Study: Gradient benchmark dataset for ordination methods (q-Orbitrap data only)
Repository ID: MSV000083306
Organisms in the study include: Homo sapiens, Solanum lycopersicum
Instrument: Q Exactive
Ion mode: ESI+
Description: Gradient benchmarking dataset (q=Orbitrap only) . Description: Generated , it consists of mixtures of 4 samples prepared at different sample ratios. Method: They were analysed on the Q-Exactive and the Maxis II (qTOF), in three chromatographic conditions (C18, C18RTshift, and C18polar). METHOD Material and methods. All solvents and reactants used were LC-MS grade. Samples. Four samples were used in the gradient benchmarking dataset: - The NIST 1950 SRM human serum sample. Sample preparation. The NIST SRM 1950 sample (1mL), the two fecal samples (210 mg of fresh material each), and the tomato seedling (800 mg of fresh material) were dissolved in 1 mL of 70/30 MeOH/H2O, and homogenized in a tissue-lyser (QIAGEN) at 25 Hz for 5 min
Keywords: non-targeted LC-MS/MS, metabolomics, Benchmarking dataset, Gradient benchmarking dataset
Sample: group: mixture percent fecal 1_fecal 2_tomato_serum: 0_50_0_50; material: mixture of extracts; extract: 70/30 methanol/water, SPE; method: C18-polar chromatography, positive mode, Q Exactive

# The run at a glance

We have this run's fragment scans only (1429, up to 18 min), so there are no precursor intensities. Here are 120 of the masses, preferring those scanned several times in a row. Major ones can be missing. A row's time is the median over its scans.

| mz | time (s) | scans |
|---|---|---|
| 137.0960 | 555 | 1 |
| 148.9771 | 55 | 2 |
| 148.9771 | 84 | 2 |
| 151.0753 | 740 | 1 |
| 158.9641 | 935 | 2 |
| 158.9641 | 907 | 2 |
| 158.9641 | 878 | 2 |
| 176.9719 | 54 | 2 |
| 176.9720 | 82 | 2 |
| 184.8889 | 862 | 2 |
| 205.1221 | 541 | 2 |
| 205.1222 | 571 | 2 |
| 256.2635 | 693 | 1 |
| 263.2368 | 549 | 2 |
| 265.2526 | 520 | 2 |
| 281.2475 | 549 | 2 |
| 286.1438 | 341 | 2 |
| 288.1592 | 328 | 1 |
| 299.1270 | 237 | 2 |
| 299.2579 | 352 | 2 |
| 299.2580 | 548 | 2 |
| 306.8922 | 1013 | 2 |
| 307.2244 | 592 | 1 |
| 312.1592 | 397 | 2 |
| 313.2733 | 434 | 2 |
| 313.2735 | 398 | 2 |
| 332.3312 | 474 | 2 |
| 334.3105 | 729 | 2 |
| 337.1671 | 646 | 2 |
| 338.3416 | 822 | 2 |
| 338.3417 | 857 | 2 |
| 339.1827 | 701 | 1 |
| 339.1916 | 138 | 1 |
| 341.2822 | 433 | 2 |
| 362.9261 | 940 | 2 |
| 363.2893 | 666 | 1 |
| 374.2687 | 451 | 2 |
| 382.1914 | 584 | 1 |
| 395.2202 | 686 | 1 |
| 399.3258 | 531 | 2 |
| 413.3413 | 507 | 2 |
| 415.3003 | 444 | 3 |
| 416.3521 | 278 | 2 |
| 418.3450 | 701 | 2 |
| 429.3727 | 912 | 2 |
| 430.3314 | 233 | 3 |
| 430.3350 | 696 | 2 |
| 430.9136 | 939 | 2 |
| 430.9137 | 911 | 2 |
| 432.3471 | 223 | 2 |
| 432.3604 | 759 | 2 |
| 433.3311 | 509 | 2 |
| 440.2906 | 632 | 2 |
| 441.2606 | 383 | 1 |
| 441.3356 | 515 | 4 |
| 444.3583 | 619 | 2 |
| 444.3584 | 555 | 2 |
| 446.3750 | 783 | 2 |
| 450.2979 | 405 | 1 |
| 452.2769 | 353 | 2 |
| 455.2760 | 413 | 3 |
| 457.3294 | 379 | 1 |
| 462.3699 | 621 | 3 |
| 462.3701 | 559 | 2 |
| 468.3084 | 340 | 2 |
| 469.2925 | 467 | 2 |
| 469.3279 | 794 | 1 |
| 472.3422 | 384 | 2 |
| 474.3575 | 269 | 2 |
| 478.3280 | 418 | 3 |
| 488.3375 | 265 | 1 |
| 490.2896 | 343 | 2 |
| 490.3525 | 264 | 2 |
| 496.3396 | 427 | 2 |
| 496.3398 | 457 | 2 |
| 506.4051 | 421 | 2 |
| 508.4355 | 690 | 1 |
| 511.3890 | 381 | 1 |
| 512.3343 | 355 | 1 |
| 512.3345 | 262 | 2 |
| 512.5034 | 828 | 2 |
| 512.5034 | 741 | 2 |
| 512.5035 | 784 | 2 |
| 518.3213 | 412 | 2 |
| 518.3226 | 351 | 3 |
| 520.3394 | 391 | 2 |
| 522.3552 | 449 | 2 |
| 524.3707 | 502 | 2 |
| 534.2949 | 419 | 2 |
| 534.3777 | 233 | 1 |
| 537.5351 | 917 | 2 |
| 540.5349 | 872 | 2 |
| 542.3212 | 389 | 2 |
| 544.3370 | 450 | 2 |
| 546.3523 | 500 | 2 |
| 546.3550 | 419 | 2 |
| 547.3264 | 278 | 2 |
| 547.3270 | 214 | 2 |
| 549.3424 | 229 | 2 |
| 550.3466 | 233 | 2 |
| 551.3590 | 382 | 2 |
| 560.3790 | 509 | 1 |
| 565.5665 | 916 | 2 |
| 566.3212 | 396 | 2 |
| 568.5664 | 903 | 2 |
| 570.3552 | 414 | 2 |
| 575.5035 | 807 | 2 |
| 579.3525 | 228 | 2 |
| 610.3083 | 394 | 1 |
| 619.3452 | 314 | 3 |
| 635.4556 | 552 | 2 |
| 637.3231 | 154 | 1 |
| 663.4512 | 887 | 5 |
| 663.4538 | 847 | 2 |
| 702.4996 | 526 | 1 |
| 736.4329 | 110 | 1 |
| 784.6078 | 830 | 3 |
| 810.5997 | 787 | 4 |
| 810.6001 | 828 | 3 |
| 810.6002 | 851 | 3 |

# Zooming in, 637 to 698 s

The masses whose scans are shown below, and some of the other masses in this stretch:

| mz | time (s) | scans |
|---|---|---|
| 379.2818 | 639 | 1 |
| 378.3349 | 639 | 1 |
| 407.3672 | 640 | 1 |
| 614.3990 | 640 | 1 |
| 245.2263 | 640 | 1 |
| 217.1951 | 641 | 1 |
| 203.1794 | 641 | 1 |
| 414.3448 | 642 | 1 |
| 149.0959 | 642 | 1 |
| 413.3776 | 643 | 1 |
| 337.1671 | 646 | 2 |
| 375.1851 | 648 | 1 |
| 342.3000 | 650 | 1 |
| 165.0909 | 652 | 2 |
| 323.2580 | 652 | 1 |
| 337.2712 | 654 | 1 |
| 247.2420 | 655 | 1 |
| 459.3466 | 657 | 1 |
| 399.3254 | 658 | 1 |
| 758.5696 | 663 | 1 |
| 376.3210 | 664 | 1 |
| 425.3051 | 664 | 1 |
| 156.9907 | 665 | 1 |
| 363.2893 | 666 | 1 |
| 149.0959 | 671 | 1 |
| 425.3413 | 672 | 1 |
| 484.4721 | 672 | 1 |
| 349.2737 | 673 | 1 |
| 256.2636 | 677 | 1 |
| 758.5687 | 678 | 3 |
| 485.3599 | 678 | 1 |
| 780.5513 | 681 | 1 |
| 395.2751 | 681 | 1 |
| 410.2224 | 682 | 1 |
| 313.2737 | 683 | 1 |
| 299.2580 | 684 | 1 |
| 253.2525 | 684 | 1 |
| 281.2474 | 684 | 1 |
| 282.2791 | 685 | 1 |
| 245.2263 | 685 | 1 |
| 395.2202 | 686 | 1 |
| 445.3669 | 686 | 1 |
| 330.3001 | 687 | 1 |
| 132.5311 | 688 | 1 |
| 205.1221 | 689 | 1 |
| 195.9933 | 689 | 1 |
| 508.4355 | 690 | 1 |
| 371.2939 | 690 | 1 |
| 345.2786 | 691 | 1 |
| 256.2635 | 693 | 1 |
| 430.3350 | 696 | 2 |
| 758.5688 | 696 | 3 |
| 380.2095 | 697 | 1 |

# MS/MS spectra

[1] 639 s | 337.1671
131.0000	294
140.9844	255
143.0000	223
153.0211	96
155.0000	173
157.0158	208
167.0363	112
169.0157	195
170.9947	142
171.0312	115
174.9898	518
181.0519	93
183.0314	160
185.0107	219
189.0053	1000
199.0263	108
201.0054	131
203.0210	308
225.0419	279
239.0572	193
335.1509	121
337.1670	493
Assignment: Likely metal adduct ion.

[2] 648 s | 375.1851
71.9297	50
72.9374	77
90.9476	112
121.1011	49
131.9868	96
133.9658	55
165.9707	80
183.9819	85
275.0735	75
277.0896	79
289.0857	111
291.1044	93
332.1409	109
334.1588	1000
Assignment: Reads as iron adduct ion (FeC17H36N2OCl+).

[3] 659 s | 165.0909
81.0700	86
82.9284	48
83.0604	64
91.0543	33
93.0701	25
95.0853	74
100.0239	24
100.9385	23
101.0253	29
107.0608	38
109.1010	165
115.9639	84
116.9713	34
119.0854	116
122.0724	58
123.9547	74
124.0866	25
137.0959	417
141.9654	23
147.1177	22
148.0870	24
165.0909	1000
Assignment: Precursor loses CO to 137.0959, CH2O2 to 119.0854. Fragment formulas: 137.0959 C9H13O+, 119.0854 C9H11+, 109.1010 C8H13+. Ion C10H13O2+, likely [M+H]+ of C10H12O2; structure open.
Structure candidates for C10H12O2 [M+H]+, most likely first:
Duroquinone, CC1=C(C)C(=O)C(C)=C(C)C1=O (0.36)
none of these (0.64)

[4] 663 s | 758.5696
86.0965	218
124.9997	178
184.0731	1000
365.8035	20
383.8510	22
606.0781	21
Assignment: [M+H]+ of PC 34:2, C42H80NO8P (rule-based lipid annotation). Only the total of carbons and double bonds is known.

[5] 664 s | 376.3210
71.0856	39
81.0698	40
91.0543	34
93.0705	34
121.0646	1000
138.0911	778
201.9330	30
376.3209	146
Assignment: Likely N-[2-(4-hydroxyphenyl)ethyl]hexadecanamide, CCCCCCCCCCCCCCCC(=O)NCCc1ccc(O)cc1 or a close isomer (C24H41NO2, [M+H]+). Likely class: Phenols.
Structure candidates for C24H41NO2 [M+H]+, most likely first:
N-[2-(4-hydroxyphenyl)ethyl]hexadecanamide, CCCCCCCCCCCCCCCC(=O)NCCc1ccc(O)cc1 (0.24)
none of these (0.76)

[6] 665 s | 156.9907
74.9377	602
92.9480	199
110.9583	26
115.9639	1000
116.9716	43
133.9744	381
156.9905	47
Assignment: Likely inorganic or metal-containing ion.

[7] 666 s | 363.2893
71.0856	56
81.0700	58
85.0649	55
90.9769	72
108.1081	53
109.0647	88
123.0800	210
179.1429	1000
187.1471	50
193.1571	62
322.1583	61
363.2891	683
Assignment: [M+H]+ of C23H38O3; a weak lead is methyl 11-(3,4-dimethyl-5-pentylfuran-2-yl)undec-10-enoate, CCCCCc1oc(C=CCCCCCCCCC(=O)OC)c(C)c1C or something close to it.
Structure candidates for C23H38O3 [M+H]+, most likely first:
methyl 11-(3,4-dimethyl-5-pentylfuran-2-yl)undec-10-enoate, CCCCCc1oc(C=CCCCCCCCCC(=O)OC)c(C)c1C (0.36)
none of these (0.64)

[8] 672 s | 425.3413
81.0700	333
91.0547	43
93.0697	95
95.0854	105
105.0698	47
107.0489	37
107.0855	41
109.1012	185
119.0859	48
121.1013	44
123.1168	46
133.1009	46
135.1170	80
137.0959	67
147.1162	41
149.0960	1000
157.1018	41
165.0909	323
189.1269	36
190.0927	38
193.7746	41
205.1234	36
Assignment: Assigned product ions: 165.0909 C10H13O2+, 149.0960 C10H13O+, 109.1012 C8H13+, 95.0854 C7H11+, 93.0697 C7H9+, 81.0700 C6H9+. [M+H]+ of C29H44O2; a weak lead is alpha-Tocotrienol, CC(C)=CCCC(C)=CCCC(C)=CCCC1(C)CCc2c(C)c(O)c(C)c(C)c2O1 or something close to it.
Structure candidates, most likely first:
alpha-Tocotrienol, CC(C)=CCCC(C)=CCCC(C)=CCCC1(C)CCc2c(C)c(O)c(C)c(C)c2O1 as [M+H]+ (0.25)
CC(C)=CCCC(C)=CCCC(C)=CCCC(C)(O)CCc1c(C)c(O)c(C)c(C)c1O as [M+H-H2O]+ (0.08)
CC(C)=CCCC(C)=CCCC(C)=CCCC(C)(O)CCc1c(C)c(C)c(O)c(O)c1C as [M+H-H2O]+ (0.07)
CC(C)=CCCC(C)=CCCC(C)=CCCC(C)(O)CCc1c(C)c(C)c(C)c(O)c1O as [M+H-H2O]+ (0.05)
C=CC(=C(C)CCC=C(C)CCCC(C)C)C1(C)CCc2c(C)c(O)c(C)c(C)c2O1 as [M+H]+ (0.05)
none of these (0.50)

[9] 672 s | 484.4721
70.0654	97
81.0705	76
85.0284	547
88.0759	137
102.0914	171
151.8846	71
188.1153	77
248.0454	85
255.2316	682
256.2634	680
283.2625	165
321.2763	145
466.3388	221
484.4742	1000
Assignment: Assigned ions: 283.2625 C18H35O2+, 256.2634 C16H34NO+, 255.2316 C16H31O2+, 102.0914 C5H12NO+, 88.0759 C4H10NO+, 85.0284 C4H5O2+. Best ion formula, uncertain: C30H62NO3+.

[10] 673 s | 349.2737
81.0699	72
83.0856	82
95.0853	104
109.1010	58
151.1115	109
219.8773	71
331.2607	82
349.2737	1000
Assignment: Ion formula C22H37O3+; adduct and structure open.

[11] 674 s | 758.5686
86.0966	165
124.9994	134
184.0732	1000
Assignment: phosphatidylcholine; PC 34:2; C42H80NO8P; [M+H]+. Only the total of carbons and double bonds is known.

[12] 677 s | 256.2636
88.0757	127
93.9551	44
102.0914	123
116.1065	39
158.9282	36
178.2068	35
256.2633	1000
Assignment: Ion C16H34NO+, likely [M+H]+ of C16H33NO; structure open.

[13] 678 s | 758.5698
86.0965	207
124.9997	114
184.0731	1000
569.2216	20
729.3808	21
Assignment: PC 34:2, C42H80NO8P, [M+H]+; phosphatidylcholine by its class-specific fragments.

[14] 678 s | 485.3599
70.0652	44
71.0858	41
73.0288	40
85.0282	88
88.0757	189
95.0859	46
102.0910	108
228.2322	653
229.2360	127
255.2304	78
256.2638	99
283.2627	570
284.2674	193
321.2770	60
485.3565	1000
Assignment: Fragments with one fitting formula: 102.0910 C5H12NO+, 95.0859 C7H11+, 88.0757 C4H10NO+, 85.0282 C4H5O2+, 70.0652 C4H8N+.

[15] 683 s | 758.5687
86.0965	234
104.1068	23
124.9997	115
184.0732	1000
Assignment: Lipid: PC 34:2 (C42H80NO8P, [M+H]+).

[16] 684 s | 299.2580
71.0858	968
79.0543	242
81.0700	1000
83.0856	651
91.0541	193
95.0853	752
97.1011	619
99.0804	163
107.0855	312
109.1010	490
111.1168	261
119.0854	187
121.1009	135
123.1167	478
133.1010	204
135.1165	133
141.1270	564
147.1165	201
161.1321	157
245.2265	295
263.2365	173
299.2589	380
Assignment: Ion formula C18H35O3+; adduct and structure open.

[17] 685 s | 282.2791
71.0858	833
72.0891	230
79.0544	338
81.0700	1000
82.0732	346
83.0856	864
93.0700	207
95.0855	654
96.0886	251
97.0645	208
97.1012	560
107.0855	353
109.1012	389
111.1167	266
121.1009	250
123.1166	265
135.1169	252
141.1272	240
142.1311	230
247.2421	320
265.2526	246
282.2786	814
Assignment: Ion C18H36NO+, likely [M+H]+ of C18H35NO; structure open.

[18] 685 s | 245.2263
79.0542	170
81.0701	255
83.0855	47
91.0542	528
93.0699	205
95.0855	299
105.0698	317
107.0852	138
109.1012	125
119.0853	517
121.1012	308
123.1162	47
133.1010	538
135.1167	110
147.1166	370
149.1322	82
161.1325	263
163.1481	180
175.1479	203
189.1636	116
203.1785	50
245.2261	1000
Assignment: Peaks explained: 147.1166 C11H15+, 133.1010 C10H13+, 119.0853 C9H11+, 91.0542 C7H7+. Ion formula C18H29+; adduct and structure open.

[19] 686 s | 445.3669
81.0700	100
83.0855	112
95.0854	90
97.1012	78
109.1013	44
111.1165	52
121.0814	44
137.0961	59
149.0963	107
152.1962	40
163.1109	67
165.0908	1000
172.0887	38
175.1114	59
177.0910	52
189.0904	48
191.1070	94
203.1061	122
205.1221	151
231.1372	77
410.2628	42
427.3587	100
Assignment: Ion formula C29H49O3+; adduct and structure open.

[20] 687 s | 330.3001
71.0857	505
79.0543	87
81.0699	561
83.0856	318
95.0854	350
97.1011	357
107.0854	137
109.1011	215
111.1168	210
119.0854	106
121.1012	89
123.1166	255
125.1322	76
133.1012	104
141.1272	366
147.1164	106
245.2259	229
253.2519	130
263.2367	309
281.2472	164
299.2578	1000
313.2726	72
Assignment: Ion formula C19H40NO3+; adduct and structure open.

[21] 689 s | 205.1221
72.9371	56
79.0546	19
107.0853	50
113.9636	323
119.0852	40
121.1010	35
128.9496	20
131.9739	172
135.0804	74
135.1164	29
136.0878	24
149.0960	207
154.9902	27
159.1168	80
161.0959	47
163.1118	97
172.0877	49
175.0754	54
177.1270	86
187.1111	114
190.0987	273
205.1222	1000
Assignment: Precursor loses H2O to 187.1111, CO to 177.1270, C2H2O to 163.1118, CH2O2 to 159.1168. Ion C13H17O2+, likely [M+H]+ of C13H16O2; structure open. A better scan would help confirm this.
Structure candidates for C13H16O2 [M+H]+, most likely first:
2,5,7,8-tetramethyl-2H-chromen-6-ol, Cc1c(C)c2c(c(C)c1O)C=CC(C)O2 (0.39)
2,2,3,5,6-pentamethyl-1-benzofuran-4-one, CC1=C(C)C(=O)C2=C(C)C(C)(C)OC2=C1 (0.03)
none of these (0.58)

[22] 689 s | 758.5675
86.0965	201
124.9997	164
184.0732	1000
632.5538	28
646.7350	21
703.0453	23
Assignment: Assigned product ions: 184.0732 C5H15NO4P+, 124.9997 C2H6O4P+, 86.0965 C5H12N+. PC 34:2, C42H80NO8P, [M+H]+; phosphatidylcholine by its class-specific fragments.

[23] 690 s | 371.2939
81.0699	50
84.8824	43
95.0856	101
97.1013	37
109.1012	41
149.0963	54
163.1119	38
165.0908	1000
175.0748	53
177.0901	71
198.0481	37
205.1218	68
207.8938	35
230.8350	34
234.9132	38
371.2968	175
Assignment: Ion formula C25H39O2+; adduct and structure open.
Structure candidates, most likely first:
CC(=O)C(C)CCCC(C)CCCC1(C)CCc2c(C)c(O)c(C)c(C)c2O1 as [M+H-H2O]+ (0.07)
CCC(C)=CCCC(C)=CCCC1(C)CCc2c(C)c(O)c(C)c(C)c2O1 as [M+H]+ (in silico) (0.05)
none of these (0.88)

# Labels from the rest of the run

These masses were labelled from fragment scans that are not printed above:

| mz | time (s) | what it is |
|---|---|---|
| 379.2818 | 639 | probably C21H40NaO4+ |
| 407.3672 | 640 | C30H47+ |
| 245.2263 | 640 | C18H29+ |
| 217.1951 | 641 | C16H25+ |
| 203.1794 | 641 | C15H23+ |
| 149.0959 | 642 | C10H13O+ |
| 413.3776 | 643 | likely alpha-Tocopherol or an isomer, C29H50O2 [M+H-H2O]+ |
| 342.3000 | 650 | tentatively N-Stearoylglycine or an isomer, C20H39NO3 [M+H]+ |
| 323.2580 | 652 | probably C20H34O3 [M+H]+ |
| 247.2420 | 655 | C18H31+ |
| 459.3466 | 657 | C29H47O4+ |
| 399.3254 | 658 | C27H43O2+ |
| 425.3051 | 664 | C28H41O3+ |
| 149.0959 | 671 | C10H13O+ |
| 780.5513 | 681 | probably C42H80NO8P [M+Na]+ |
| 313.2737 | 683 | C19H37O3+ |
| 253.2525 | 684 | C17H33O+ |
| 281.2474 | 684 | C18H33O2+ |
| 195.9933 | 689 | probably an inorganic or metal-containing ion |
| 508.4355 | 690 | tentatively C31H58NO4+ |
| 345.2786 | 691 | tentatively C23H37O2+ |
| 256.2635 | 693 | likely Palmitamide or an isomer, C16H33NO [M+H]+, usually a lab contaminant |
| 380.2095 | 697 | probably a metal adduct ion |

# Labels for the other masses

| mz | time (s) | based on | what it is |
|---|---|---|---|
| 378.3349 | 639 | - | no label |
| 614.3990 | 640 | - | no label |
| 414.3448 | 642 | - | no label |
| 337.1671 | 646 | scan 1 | probably a metal adduct ion |
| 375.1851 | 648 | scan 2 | probably an iron adduct ion |
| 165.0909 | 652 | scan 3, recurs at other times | probably C10H12O2 [M+H]+ (perhaps background, or a peak's tail) |
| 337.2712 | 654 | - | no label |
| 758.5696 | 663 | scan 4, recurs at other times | PC 34:2, C42H80NO8P [M+H]+ (perhaps background, or a peak's tail) |
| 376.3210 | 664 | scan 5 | likely N-[2-(4-hydroxyphenyl)ethyl]hexadecanamide or an isomer, C24H41NO2 [M+H]+ |
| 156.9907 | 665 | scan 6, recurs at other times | probably an inorganic or metal-containing ion (perhaps background, or a peak's tail) |
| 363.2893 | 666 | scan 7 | tentatively methyl 11-(3,4-dimethyl-5-pentylfuran-2-yl)undec-10-enoate or an isomer, C23H38O3 [M+H]+ |
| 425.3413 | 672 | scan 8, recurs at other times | tentatively alpha-Tocotrienol or an isomer, C29H44O2 [M+H]+ (perhaps background, or a peak's tail) |
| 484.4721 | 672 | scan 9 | tentatively C30H62NO3+ |
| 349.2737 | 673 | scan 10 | C22H37O3+ |
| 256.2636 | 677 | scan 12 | probably C16H33NO [M+H]+ |
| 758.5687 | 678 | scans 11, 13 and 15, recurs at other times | PC 34:2, C42H80NO8P [M+H]+ (perhaps background, or a peak's tail) |
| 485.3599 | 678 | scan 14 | no label |
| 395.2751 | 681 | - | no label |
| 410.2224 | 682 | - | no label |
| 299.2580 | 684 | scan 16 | C18H35O3+ |
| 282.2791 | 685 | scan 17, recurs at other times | probably C18H35NO [M+H]+ (perhaps background, or a peak's tail) |
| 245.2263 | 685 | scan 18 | C18H29+ |
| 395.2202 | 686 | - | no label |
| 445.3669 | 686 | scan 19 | C29H49O3+ |
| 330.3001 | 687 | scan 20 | C19H40NO3+ |
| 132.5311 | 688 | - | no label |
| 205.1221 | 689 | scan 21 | probably C13H16O2 [M+H]+ |
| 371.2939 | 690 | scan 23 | C25H39O2+ |
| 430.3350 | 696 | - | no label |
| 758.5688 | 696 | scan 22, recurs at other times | PC 34:2, C42H80NO8P [M+H]+ (perhaps background, or a peak's tail) |